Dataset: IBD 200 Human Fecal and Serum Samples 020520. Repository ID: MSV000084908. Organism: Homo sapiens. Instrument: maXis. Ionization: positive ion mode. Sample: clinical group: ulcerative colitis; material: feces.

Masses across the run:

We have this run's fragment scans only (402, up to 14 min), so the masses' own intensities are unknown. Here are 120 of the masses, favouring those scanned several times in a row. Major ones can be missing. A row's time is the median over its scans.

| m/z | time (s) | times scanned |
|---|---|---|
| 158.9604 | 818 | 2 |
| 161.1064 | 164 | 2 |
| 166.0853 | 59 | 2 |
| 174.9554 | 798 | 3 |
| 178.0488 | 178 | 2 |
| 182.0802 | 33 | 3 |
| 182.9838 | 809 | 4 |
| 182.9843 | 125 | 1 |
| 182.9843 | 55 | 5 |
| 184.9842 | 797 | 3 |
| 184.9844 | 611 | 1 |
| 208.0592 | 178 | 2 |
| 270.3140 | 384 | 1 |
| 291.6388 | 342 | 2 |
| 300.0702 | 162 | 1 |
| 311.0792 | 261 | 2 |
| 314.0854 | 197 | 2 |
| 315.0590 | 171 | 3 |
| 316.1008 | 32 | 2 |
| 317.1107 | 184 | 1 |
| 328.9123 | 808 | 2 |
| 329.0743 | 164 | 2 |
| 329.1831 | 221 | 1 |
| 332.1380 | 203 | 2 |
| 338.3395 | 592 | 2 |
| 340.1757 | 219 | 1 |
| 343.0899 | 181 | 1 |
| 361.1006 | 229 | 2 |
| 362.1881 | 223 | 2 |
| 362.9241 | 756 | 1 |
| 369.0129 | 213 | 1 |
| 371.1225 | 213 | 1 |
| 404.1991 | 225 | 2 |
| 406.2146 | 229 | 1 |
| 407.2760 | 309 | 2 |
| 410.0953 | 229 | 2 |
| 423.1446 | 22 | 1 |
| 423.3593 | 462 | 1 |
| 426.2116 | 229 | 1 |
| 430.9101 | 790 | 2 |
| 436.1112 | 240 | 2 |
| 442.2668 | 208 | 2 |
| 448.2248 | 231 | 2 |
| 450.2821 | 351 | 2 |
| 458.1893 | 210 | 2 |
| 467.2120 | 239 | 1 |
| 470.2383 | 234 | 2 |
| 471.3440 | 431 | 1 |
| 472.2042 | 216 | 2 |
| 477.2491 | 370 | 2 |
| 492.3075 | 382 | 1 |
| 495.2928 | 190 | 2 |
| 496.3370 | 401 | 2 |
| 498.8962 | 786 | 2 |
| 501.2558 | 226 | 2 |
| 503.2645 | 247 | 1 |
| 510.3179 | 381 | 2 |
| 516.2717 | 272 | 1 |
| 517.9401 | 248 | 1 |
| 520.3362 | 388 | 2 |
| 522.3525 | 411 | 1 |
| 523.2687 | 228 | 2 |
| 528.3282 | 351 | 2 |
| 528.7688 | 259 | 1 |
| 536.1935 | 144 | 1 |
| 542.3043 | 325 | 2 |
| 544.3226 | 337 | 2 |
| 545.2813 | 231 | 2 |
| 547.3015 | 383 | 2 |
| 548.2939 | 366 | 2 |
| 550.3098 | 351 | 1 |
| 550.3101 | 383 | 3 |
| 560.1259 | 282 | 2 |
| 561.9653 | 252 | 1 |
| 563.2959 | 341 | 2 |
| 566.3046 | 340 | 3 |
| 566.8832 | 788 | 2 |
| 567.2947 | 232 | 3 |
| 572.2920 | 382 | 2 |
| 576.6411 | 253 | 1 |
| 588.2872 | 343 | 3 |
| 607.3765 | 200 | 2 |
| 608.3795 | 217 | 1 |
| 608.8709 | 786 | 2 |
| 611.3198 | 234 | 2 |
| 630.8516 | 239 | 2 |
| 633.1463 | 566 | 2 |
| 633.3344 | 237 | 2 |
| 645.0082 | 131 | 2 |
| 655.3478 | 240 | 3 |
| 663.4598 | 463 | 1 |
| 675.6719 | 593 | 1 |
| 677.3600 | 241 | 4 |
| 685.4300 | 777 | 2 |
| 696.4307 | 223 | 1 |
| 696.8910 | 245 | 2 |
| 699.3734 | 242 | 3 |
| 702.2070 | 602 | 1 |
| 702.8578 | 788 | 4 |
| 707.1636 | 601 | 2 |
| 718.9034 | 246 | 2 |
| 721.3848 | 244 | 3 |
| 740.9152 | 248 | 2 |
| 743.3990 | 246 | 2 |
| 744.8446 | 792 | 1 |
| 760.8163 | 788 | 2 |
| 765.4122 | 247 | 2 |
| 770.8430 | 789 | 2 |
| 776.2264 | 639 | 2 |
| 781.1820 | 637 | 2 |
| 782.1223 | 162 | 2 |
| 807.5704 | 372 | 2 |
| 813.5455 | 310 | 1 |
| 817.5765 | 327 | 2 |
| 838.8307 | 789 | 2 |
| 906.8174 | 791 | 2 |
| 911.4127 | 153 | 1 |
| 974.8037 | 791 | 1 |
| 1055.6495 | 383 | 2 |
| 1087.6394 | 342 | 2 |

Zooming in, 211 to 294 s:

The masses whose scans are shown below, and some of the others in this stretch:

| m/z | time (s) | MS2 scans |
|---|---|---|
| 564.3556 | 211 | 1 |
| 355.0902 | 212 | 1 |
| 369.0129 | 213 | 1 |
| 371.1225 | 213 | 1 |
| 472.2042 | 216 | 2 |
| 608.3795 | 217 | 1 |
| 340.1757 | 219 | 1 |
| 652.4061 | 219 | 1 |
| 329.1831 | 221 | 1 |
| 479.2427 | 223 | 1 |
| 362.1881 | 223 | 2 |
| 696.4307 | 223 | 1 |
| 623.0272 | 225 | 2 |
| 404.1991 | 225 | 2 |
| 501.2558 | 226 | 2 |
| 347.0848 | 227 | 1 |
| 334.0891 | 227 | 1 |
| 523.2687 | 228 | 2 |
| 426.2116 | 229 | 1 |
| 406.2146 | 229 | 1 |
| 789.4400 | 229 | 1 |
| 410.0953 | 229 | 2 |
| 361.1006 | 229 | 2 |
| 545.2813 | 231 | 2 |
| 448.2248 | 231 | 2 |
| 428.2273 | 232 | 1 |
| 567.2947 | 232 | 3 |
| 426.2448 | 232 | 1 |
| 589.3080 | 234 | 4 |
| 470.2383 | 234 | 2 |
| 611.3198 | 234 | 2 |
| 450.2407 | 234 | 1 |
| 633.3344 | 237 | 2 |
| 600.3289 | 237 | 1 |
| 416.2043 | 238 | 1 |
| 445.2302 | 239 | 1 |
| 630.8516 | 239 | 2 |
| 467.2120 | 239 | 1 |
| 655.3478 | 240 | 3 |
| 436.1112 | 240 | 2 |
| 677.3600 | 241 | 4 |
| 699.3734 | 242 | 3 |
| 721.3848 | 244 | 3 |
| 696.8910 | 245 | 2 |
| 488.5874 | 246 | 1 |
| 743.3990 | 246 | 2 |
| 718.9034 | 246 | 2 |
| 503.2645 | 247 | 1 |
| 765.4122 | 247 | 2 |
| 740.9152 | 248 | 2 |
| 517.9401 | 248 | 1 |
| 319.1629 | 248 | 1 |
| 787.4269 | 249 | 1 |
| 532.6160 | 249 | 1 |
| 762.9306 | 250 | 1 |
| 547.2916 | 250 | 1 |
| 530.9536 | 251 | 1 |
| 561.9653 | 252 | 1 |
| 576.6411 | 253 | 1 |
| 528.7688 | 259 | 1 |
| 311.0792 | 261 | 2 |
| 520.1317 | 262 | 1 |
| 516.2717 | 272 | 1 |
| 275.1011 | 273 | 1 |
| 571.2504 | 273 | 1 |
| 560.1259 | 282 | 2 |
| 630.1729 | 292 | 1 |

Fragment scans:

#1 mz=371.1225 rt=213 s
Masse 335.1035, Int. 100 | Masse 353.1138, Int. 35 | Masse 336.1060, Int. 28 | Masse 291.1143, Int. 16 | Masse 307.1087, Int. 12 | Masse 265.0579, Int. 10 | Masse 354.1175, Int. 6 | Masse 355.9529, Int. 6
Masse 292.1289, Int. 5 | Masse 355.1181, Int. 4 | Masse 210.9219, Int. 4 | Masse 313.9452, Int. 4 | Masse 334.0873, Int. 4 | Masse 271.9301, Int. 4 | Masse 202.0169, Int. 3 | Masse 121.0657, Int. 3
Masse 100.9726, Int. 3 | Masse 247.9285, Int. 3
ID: Ion formula C19H19N2O6+; adduct and structure open.
Peak assignments:
353.1138 = C19H17N2O5+
335.1035 = C19H15N2O4+
307.1087 = C18H15N2O3+
291.1143 = C18H15N2O2+

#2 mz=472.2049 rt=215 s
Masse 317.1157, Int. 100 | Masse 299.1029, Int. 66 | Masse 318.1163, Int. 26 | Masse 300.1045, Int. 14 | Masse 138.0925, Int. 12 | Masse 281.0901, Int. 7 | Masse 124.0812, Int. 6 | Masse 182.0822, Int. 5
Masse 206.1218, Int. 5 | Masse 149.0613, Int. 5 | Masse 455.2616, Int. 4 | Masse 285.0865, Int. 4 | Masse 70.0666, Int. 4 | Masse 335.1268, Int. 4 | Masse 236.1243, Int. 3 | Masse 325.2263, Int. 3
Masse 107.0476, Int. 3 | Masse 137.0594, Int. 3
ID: Best ion formula, uncertain: C24H30N3O7+.
Peak assignments:
317.1157 = C16H17N2O5+
299.1029 = C16H15N2O4+
182.0822 = C9H12NO3+
149.0613 = C9H9O2+
138.0925 = C8H12NO+

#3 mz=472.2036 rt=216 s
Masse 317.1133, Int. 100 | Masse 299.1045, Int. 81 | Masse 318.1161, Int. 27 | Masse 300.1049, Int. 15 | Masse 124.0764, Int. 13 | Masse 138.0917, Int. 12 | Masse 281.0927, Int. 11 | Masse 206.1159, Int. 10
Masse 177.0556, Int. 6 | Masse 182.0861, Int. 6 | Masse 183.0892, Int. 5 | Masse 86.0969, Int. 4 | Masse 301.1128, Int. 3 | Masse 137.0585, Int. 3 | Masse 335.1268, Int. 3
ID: Best ion formula, uncertain: C24H30N3O7+.
Peak assignments:
317.1133 = C16H17N2O5+
299.1045 = C16H15N2O4+
281.0927 = C16H13N2O3+
177.0556 = C10H9O3+
138.0917 = C8H12NO+
124.0764 = C7H10NO+
86.0969 = C5H12N+

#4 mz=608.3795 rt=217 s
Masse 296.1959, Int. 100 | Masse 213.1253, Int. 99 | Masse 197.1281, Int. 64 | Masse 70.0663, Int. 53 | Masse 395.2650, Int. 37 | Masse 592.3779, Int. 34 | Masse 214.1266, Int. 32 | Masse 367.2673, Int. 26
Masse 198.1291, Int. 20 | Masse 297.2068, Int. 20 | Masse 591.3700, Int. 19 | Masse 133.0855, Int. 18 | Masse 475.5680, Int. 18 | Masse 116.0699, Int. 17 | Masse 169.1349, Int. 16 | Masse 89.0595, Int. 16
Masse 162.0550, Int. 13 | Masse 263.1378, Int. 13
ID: Best ion formula, uncertain: C26H58NO14+. A better scan would help confirm this.

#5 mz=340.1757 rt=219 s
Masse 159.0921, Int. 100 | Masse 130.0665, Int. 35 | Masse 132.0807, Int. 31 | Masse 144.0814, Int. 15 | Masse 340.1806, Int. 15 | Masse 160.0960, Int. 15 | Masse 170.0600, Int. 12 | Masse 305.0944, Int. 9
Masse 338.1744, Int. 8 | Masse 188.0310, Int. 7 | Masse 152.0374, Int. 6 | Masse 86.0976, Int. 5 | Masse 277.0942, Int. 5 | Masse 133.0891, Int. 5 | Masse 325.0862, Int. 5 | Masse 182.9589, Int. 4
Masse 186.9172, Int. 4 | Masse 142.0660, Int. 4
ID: Candidate ion formulas, none certain: C18H22N5O2+ 0.11. Fragments with one fitting formula: 159.0921 C10H11N2+, 144.0814 C10H10N+, 132.0807 C9H10N+, 130.0665 C9H8N+. Commonly read as 159.0921 (tryptophan immonium), 130.0665 (indole methylene), though other structures fit.

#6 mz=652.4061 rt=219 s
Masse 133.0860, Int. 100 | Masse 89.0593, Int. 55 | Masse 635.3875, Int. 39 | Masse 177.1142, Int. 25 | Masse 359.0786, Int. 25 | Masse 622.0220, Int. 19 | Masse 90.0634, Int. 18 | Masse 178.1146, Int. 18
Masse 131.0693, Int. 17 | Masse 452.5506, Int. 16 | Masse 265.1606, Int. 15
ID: Tentatively HO-PEG14-OH, OCCOCCOCCOCCOCCOCCOCCOCCOCCOCCOCCOCCOCCOCCO (C28H58O15, [M+NH4]+). A better scan would help confirm this.
Structure candidates for C28H58O15 [M+NH4]+, most likely first:
65% HO-PEG14-OH, OCCOCCOCCOCCOCCOCCOCCOCCOCCOCCOCCOCCOCCOCCO
35% something else
Peak assignments:
635.3875 = C28H59O15+
265.1606 = C19H21O+
133.0860 = C6H13O3+
89.0593 = C4H9O2+

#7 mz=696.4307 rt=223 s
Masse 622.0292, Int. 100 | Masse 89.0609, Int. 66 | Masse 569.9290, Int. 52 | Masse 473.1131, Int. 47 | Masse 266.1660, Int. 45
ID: Ion formula C30H66NO16+; adduct and structure open. A better scan would help confirm this. Much of the strong signal is not assigned to this ion.

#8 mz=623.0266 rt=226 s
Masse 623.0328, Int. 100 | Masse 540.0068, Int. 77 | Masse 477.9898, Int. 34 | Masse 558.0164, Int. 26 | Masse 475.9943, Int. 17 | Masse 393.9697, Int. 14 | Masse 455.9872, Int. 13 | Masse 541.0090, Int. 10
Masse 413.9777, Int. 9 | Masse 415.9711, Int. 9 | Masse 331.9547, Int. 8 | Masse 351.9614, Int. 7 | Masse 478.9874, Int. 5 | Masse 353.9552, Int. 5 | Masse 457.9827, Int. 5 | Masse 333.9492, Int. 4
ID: Reads as inorganic or metal-containing ion. A better scan would help confirm this.

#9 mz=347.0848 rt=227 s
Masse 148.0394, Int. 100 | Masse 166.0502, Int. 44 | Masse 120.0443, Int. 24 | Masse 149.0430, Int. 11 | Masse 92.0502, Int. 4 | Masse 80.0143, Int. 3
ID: Ion C16H15N2O7+, likely [M+H]+ of C16H14N2O7; structure open.
Peak assignments:
166.0502 = C8H8NO3+
148.0394 = C8H6NO2+
120.0443 = C7H6NO+

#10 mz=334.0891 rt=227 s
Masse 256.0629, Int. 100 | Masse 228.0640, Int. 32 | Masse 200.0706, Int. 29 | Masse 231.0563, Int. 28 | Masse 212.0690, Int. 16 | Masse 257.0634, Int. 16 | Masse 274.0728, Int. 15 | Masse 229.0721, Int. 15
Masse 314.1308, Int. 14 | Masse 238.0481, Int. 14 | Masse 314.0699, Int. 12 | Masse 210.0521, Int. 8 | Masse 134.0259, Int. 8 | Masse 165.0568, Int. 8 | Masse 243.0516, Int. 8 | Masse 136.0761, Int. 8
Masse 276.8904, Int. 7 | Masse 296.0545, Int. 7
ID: Best ion formula, uncertain: C16H16NO7+.

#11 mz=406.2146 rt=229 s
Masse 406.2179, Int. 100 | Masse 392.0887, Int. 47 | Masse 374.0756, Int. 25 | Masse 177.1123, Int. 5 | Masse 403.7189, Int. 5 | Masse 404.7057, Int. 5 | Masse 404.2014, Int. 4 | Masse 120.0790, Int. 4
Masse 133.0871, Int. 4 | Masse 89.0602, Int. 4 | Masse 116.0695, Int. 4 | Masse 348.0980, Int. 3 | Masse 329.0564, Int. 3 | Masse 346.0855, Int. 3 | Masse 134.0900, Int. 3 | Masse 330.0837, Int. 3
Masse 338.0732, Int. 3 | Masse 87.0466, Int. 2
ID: Fragments with one fitting formula: 133.0871 C6H13O3+, 89.0602 C4H9O2+.

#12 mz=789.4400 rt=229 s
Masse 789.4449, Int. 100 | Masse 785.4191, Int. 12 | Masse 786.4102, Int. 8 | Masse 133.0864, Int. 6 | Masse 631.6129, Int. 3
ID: Best ion formula, uncertain: C34H70NaO18+. A better scan would help confirm this.

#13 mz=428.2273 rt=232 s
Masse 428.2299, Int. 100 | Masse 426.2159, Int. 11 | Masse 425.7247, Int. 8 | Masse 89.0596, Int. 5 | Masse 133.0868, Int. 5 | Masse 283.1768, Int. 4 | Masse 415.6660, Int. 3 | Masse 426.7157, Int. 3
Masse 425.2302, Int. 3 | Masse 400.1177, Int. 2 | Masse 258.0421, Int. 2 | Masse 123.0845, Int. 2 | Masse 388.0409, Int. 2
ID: Fragments with one fitting formula: 133.0868 C6H13O3+, 89.0596 C4H9O2+. Commonly read as 133.0868 (polyethylene glycol unit), 89.0596 (polyethylene glycol unit), though other structures fit.

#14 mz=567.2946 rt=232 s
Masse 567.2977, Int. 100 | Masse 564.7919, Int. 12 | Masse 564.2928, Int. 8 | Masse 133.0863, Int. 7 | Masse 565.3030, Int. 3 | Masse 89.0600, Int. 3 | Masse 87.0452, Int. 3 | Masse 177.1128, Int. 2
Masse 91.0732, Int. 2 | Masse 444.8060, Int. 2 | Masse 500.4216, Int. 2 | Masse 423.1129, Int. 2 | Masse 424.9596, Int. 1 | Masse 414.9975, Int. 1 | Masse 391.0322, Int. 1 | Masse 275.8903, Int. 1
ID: Fragments with one fitting formula: 89.0600 C4H9O2+, 87.0452 C4H7O2+. Commonly read as 89.0600 (polyethylene glycol unit), though other structures fit.

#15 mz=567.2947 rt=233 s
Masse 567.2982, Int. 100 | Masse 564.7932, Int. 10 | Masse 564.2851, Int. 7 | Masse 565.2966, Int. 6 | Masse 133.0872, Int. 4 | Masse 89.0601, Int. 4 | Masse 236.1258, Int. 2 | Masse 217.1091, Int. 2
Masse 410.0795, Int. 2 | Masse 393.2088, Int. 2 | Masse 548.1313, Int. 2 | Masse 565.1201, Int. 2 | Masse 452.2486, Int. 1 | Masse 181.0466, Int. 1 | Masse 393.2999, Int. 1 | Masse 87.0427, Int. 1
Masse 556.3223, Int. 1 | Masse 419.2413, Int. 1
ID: Fragments with one fitting formula: 133.0872 C6H13O3+, 89.0601 C4H9O2+. Commonly read as 133.0872 (polyethylene glycol unit), 89.0601 (polyethylene glycol unit), though other structures fit.

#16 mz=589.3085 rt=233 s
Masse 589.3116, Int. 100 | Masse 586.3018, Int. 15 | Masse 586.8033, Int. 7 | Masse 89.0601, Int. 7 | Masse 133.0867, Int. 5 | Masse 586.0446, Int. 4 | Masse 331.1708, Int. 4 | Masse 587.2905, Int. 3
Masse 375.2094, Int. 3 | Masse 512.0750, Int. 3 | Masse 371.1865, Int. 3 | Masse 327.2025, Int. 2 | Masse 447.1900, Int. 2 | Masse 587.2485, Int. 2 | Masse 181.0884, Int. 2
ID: Fragments with one fitting formula: 133.0867 C6H13O3+, 89.0601 C4H9O2+. Commonly read as 133.0867 (polyethylene glycol unit), 89.0601 (polyethylene glycol unit), though other structures fit.

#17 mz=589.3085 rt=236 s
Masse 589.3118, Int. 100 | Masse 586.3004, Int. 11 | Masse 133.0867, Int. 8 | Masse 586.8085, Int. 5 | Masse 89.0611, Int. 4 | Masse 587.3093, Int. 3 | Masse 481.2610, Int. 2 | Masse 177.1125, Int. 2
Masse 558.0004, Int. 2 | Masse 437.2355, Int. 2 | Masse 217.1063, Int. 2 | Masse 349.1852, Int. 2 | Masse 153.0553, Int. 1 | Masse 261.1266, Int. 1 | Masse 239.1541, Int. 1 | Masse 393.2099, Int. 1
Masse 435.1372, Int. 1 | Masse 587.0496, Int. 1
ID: Fragments with one fitting formula: 153.0553 C8H9O3+, 133.0867 C6H13O3+. Commonly read as 133.0867 (polyethylene glycol unit), though other structures fit.

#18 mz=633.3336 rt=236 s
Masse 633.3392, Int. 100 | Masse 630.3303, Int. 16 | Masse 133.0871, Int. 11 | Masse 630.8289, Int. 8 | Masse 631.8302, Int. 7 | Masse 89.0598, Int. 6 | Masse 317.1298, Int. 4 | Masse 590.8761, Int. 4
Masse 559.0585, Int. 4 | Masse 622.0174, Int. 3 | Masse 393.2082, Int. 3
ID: Fragments with one fitting formula: 133.0871 C6H13O3+, 89.0598 C4H9O2+. Commonly read as 133.0871 (polyethylene glycol unit), 89.0598 (polyethylene glycol unit), though other structures fit.

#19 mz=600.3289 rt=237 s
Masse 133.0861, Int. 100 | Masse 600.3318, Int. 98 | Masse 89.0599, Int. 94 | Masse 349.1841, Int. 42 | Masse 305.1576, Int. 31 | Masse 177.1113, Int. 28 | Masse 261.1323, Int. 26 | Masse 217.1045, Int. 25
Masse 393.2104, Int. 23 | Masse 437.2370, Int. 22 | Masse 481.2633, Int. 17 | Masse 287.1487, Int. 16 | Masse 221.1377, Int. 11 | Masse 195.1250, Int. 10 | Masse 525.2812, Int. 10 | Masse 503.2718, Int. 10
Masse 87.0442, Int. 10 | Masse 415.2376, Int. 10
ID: Fragments with one fitting formula: 89.0599 C4H9O2+, 87.0442 C4H7O2+. Commonly read as 89.0599 (polyethylene glycol unit), though other structures fit.

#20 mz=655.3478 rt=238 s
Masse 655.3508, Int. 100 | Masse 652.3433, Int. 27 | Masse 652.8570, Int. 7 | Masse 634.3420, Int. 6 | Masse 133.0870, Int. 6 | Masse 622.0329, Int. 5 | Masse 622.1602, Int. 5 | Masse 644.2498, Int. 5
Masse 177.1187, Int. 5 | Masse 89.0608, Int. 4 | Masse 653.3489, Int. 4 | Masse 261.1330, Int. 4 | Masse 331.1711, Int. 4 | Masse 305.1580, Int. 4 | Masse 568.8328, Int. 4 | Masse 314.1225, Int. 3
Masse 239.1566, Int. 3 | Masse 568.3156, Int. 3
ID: Fragments with one fitting formula: 133.0870 C6H13O3+, 89.0608 C4H9O2+. Commonly read as 133.0870 (polyethylene glycol unit), 89.0608 (polyethylene glycol unit), though other structures fit.

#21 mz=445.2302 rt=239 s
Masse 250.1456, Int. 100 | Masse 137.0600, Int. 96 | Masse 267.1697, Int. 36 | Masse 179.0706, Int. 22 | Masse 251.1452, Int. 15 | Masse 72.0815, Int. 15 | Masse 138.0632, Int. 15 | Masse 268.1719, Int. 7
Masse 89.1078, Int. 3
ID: Tentatively JBIR-94, COc1cc(CCC(=O)NCCCCNC(=O)CCc2ccc(O)c(OC)c2)ccc1O (C24H32N2O6, [M+H]+). Likely class: Phenols.
Structure candidates for C24H32N2O6 [M+H]+, most likely first:
69% JBIR-94, COc1cc(CCC(=O)NCCCCNC(=O)CCc2ccc(O)c(OC)c2)ccc1O
31% something else
Peak assignments:
251.1452 = C18H19O+
250.1456 = C14H20NO3+
179.0706 = C10H11O3+
137.0600 = C8H9O2+
72.0815 = C4H10N+

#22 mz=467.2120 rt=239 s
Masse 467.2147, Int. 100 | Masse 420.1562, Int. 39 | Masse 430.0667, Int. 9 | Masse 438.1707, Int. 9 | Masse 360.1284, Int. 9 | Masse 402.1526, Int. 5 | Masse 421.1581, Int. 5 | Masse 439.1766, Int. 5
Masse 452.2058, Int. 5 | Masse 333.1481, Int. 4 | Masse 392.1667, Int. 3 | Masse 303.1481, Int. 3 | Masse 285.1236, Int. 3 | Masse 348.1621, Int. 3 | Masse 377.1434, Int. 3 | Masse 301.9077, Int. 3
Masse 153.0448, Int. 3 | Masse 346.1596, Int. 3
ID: Elutes with scan 21, and the two masses fit one molecule, C24H32N2O6, as [M+H]+ there and [M+Na]+ here. The ion is then C24H32N2NaO6+.

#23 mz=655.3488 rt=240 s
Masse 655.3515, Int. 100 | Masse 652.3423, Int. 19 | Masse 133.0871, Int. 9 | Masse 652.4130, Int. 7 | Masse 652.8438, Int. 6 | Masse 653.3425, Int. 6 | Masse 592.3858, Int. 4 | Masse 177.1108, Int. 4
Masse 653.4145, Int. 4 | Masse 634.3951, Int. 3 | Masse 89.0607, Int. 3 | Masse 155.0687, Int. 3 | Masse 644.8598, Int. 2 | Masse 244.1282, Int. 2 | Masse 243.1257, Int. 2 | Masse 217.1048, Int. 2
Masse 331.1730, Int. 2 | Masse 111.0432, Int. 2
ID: Fragments with one fitting formula: 133.0871 C6H13O3+, 89.0607 C4H9O2+. Commonly read as 133.0871 (polyethylene glycol unit), though other structures fit.

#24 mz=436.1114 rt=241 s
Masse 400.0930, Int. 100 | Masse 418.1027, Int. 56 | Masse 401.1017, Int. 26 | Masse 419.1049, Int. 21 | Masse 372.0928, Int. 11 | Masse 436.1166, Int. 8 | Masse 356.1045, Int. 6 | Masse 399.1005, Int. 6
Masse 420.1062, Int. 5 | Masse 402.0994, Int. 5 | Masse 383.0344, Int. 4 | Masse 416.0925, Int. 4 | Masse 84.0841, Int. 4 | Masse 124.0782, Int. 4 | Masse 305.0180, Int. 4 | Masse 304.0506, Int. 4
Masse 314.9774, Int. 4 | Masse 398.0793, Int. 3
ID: No confident match or formula.

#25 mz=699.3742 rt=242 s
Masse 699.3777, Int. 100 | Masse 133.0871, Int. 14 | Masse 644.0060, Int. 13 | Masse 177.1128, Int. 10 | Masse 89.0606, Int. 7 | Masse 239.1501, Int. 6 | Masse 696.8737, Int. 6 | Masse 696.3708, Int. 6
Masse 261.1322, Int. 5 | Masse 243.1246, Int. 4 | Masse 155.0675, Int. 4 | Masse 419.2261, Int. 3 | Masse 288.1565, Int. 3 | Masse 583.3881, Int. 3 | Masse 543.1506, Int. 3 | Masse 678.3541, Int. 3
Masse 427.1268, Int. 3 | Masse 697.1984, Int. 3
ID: Fragments with one fitting formula: 133.0871 C6H13O3+, 89.0606 C4H9O2+. Commonly read as 133.0871 (polyethylene glycol unit), 89.0606 (polyethylene glycol unit), though other structures fit.

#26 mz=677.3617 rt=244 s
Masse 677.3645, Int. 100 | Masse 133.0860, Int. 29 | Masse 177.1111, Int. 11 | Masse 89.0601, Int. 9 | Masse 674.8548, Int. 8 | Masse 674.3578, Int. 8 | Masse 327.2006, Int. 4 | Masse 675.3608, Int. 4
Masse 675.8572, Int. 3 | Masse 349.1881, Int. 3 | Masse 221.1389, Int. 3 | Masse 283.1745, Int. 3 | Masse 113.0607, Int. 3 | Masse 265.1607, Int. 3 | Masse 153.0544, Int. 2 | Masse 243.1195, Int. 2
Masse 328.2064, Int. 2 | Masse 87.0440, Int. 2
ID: Fragments with one fitting formula: 113.0607 C6H9O2+, 89.0601 C4H9O2+, 87.0440 C4H7O2+. Commonly read as 89.0601 (polyethylene glycol unit), though other structures fit.

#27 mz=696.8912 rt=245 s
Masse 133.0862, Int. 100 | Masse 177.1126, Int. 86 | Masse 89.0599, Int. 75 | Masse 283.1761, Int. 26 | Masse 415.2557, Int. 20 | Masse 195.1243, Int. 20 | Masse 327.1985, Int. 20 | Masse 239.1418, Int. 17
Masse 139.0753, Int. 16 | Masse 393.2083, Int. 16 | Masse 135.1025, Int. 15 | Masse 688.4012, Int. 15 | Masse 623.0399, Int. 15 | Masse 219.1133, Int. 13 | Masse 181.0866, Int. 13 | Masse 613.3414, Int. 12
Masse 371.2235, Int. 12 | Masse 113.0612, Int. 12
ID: Fragments with one fitting formula: 135.1025 C6H15O3+, 89.0599 C4H9O2+. Commonly read as 89.0599 (polyethylene glycol unit), though other structures fit.

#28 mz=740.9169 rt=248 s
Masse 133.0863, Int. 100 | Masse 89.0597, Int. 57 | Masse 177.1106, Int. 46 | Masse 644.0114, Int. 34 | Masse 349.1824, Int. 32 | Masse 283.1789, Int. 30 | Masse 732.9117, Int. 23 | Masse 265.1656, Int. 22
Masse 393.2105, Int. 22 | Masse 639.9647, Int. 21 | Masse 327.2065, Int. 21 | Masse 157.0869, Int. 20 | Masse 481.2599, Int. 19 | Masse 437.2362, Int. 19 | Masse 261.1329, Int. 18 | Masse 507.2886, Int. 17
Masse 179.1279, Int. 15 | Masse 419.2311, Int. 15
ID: Fragments with one fitting formula: 157.0869 C8H13O3+, 89.0597 C4H9O2+. Commonly read as 89.0597 (polyethylene glycol unit), though other structures fit.

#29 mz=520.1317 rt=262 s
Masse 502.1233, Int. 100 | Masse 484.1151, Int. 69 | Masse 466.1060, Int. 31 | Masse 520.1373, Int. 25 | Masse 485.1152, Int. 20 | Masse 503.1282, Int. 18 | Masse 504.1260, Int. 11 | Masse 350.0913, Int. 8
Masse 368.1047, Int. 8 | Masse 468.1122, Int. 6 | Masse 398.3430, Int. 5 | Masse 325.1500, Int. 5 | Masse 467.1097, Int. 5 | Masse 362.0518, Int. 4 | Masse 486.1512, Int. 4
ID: Candidate ion formulas, none certain: C22H28NNaO10P+ 0.60. Top candidate: [M+Na]+ of C22H28NO10P. Assuming C22H28NNaO10P+: peaks explained: 502.1233 C22H26NNaO9P+, 350.0913 C18H18NNaO3P+. Neutral losses: 2 H2O to 484.1151, 3 H2O to 466.1060.

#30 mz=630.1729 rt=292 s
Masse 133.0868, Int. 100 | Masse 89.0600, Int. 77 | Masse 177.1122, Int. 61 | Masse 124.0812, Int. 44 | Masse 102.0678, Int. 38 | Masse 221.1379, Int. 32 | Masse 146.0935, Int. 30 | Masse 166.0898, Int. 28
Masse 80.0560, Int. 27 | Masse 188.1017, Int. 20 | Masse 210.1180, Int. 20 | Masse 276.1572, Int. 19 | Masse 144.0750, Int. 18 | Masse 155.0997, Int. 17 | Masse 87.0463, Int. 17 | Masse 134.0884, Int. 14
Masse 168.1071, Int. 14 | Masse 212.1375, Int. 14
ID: Fragments with one fitting formula: 133.0868 C6H13O3+, 89.0600 C4H9O2+. Commonly read as 133.0868 (polyethylene glycol unit), 89.0600 (polyethylene glycol unit), though other structures fit.

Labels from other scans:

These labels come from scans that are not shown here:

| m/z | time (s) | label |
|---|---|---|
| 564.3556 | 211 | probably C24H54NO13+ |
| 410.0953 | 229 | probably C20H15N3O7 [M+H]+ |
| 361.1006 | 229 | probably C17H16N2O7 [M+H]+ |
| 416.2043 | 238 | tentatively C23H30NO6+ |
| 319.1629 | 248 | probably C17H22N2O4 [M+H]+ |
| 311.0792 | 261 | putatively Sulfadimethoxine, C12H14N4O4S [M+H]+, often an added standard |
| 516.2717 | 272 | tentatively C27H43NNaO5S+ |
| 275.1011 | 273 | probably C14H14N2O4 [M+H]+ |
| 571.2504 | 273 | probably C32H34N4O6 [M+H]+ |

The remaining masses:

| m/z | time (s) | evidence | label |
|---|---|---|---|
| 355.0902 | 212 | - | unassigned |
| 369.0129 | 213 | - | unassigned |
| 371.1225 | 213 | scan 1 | C19H19N2O6+ |
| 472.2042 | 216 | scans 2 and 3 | tentatively C24H30N3O7+ |
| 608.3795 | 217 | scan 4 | tentatively C26H58NO14+ |
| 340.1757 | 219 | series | likely a PEG-type polymer or detergent, one of a series with steps of C2H4O |
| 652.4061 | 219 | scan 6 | tentatively HO-PEG14-OH, C28H58O15 [M+NH4]+, usually a lab contaminant |
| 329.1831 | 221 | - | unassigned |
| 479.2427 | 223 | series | likely a PEG-type polymer or detergent, one of a series with steps of C2H4O |
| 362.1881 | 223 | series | likely a PEG-type polymer or detergent, one of a series with steps of C2H4O |
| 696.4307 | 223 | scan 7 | probably C30H66NO16+ (the spectrum may be mixed) |
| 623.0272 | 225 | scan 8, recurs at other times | probably an inorganic or metal-containing ion (perhaps background, or a peak's tail) |
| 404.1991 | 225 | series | likely a PEG-type polymer or detergent, one of a series with steps of C2H4O |
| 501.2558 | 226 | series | likely a PEG-type polymer or detergent, one of a series with steps of C2H4O |
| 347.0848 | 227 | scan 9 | probably C16H14N2O7 [M+H]+ |
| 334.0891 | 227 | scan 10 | tentatively C16H16NO7+ |
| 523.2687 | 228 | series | likely a PEG-type polymer or detergent, one of a series with steps of C2H4O |
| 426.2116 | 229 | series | likely a PEG-type polymer or detergent, one of a series with steps of C2H4O |
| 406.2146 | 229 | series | likely a PEG-type polymer or detergent, one of a series with steps of C2H4O |
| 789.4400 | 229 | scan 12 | tentatively C34H70NaO18+ |
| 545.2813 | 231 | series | likely a PEG-type polymer or detergent, one of a series with steps of C2H4O |
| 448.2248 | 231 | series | likely a PEG-type polymer or detergent, one of a series with steps of C2H4O |
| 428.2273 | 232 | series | likely a PEG-type polymer or detergent, one of a series with steps of C2H4O |
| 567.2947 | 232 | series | likely a PEG-type polymer or detergent, one of a series with steps of C2H4O |
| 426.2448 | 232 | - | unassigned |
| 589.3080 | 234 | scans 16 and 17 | unassigned |
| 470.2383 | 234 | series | likely a PEG-type polymer or detergent, one of a series with steps of C2H4O |
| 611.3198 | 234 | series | likely a PEG-type polymer or detergent, one of a series with steps of C2H4O |
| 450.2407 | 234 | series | likely a PEG-type polymer or detergent, one of a series with steps of C2H4O |
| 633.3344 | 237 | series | likely a PEG-type polymer or detergent, one of a series with steps of C2H4O |
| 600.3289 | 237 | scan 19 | unassigned |
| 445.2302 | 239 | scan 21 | tentatively JBIR-94, C24H32N2O6 [M+H]+ |
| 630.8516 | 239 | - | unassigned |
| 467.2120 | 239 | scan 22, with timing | probably [M+Na]+ of the molecule that gives 445.2302 (tentatively JBIR-94) |
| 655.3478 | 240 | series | likely a PEG-type polymer or detergent, one of a series with steps of C2H4O |
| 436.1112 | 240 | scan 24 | unassigned |
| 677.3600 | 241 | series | likely a PEG-type polymer or detergent, one of a series with steps of C2H4O |
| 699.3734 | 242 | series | likely a PEG-type polymer or detergent, one of a series with steps of C2H4O |
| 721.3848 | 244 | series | likely a PEG-type polymer or detergent, one of a series with steps of C2H4O |
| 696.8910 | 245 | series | likely a PEG-type polymer or detergent, one of a series with steps of C2H4O |
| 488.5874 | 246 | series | likely a PEG-type polymer or detergent, one of a series with steps of C2H4O |
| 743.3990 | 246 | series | likely a PEG-type polymer or detergent, one of a series with steps of C2H4O |
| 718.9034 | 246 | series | likely a PEG-type polymer or detergent, one of a series with steps of C2H4O |
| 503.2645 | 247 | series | likely a PEG-type polymer or detergent, one of a series with steps of C2H4O |
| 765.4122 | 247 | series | likely a PEG-type polymer or detergent, one of a series with steps of C2H4O |
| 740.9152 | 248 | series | likely a PEG-type polymer or detergent, one of a series with steps of C2H4O |
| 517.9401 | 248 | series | likely a PEG-type polymer or detergent, one of a series with steps of C2H4O |
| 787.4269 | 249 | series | likely a PEG-type polymer or detergent, one of a series with steps of C2H4O |
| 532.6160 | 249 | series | likely a PEG-type polymer or detergent, one of a series with steps of C2H4O |
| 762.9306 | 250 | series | likely a PEG-type polymer or detergent, one of a series with steps of C2H4O |
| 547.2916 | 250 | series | likely a PEG-type polymer or detergent, one of a series with steps of C2H4O |
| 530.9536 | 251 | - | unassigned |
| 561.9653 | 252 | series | likely a PEG-type polymer or detergent, one of a series with steps of C2H4O |
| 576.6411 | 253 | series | likely a PEG-type polymer or detergent, one of a series with steps of C2H4O |
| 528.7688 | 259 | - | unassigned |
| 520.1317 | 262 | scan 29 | unassigned |
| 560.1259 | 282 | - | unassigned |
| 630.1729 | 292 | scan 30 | unassigned |

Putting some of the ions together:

- At 239 s, 2 masses probably come from one molecule, tentatively JBIR-94 (C24H32N2O6): 445.2302 [M+H]+ and 467.2120 [M+Na]+.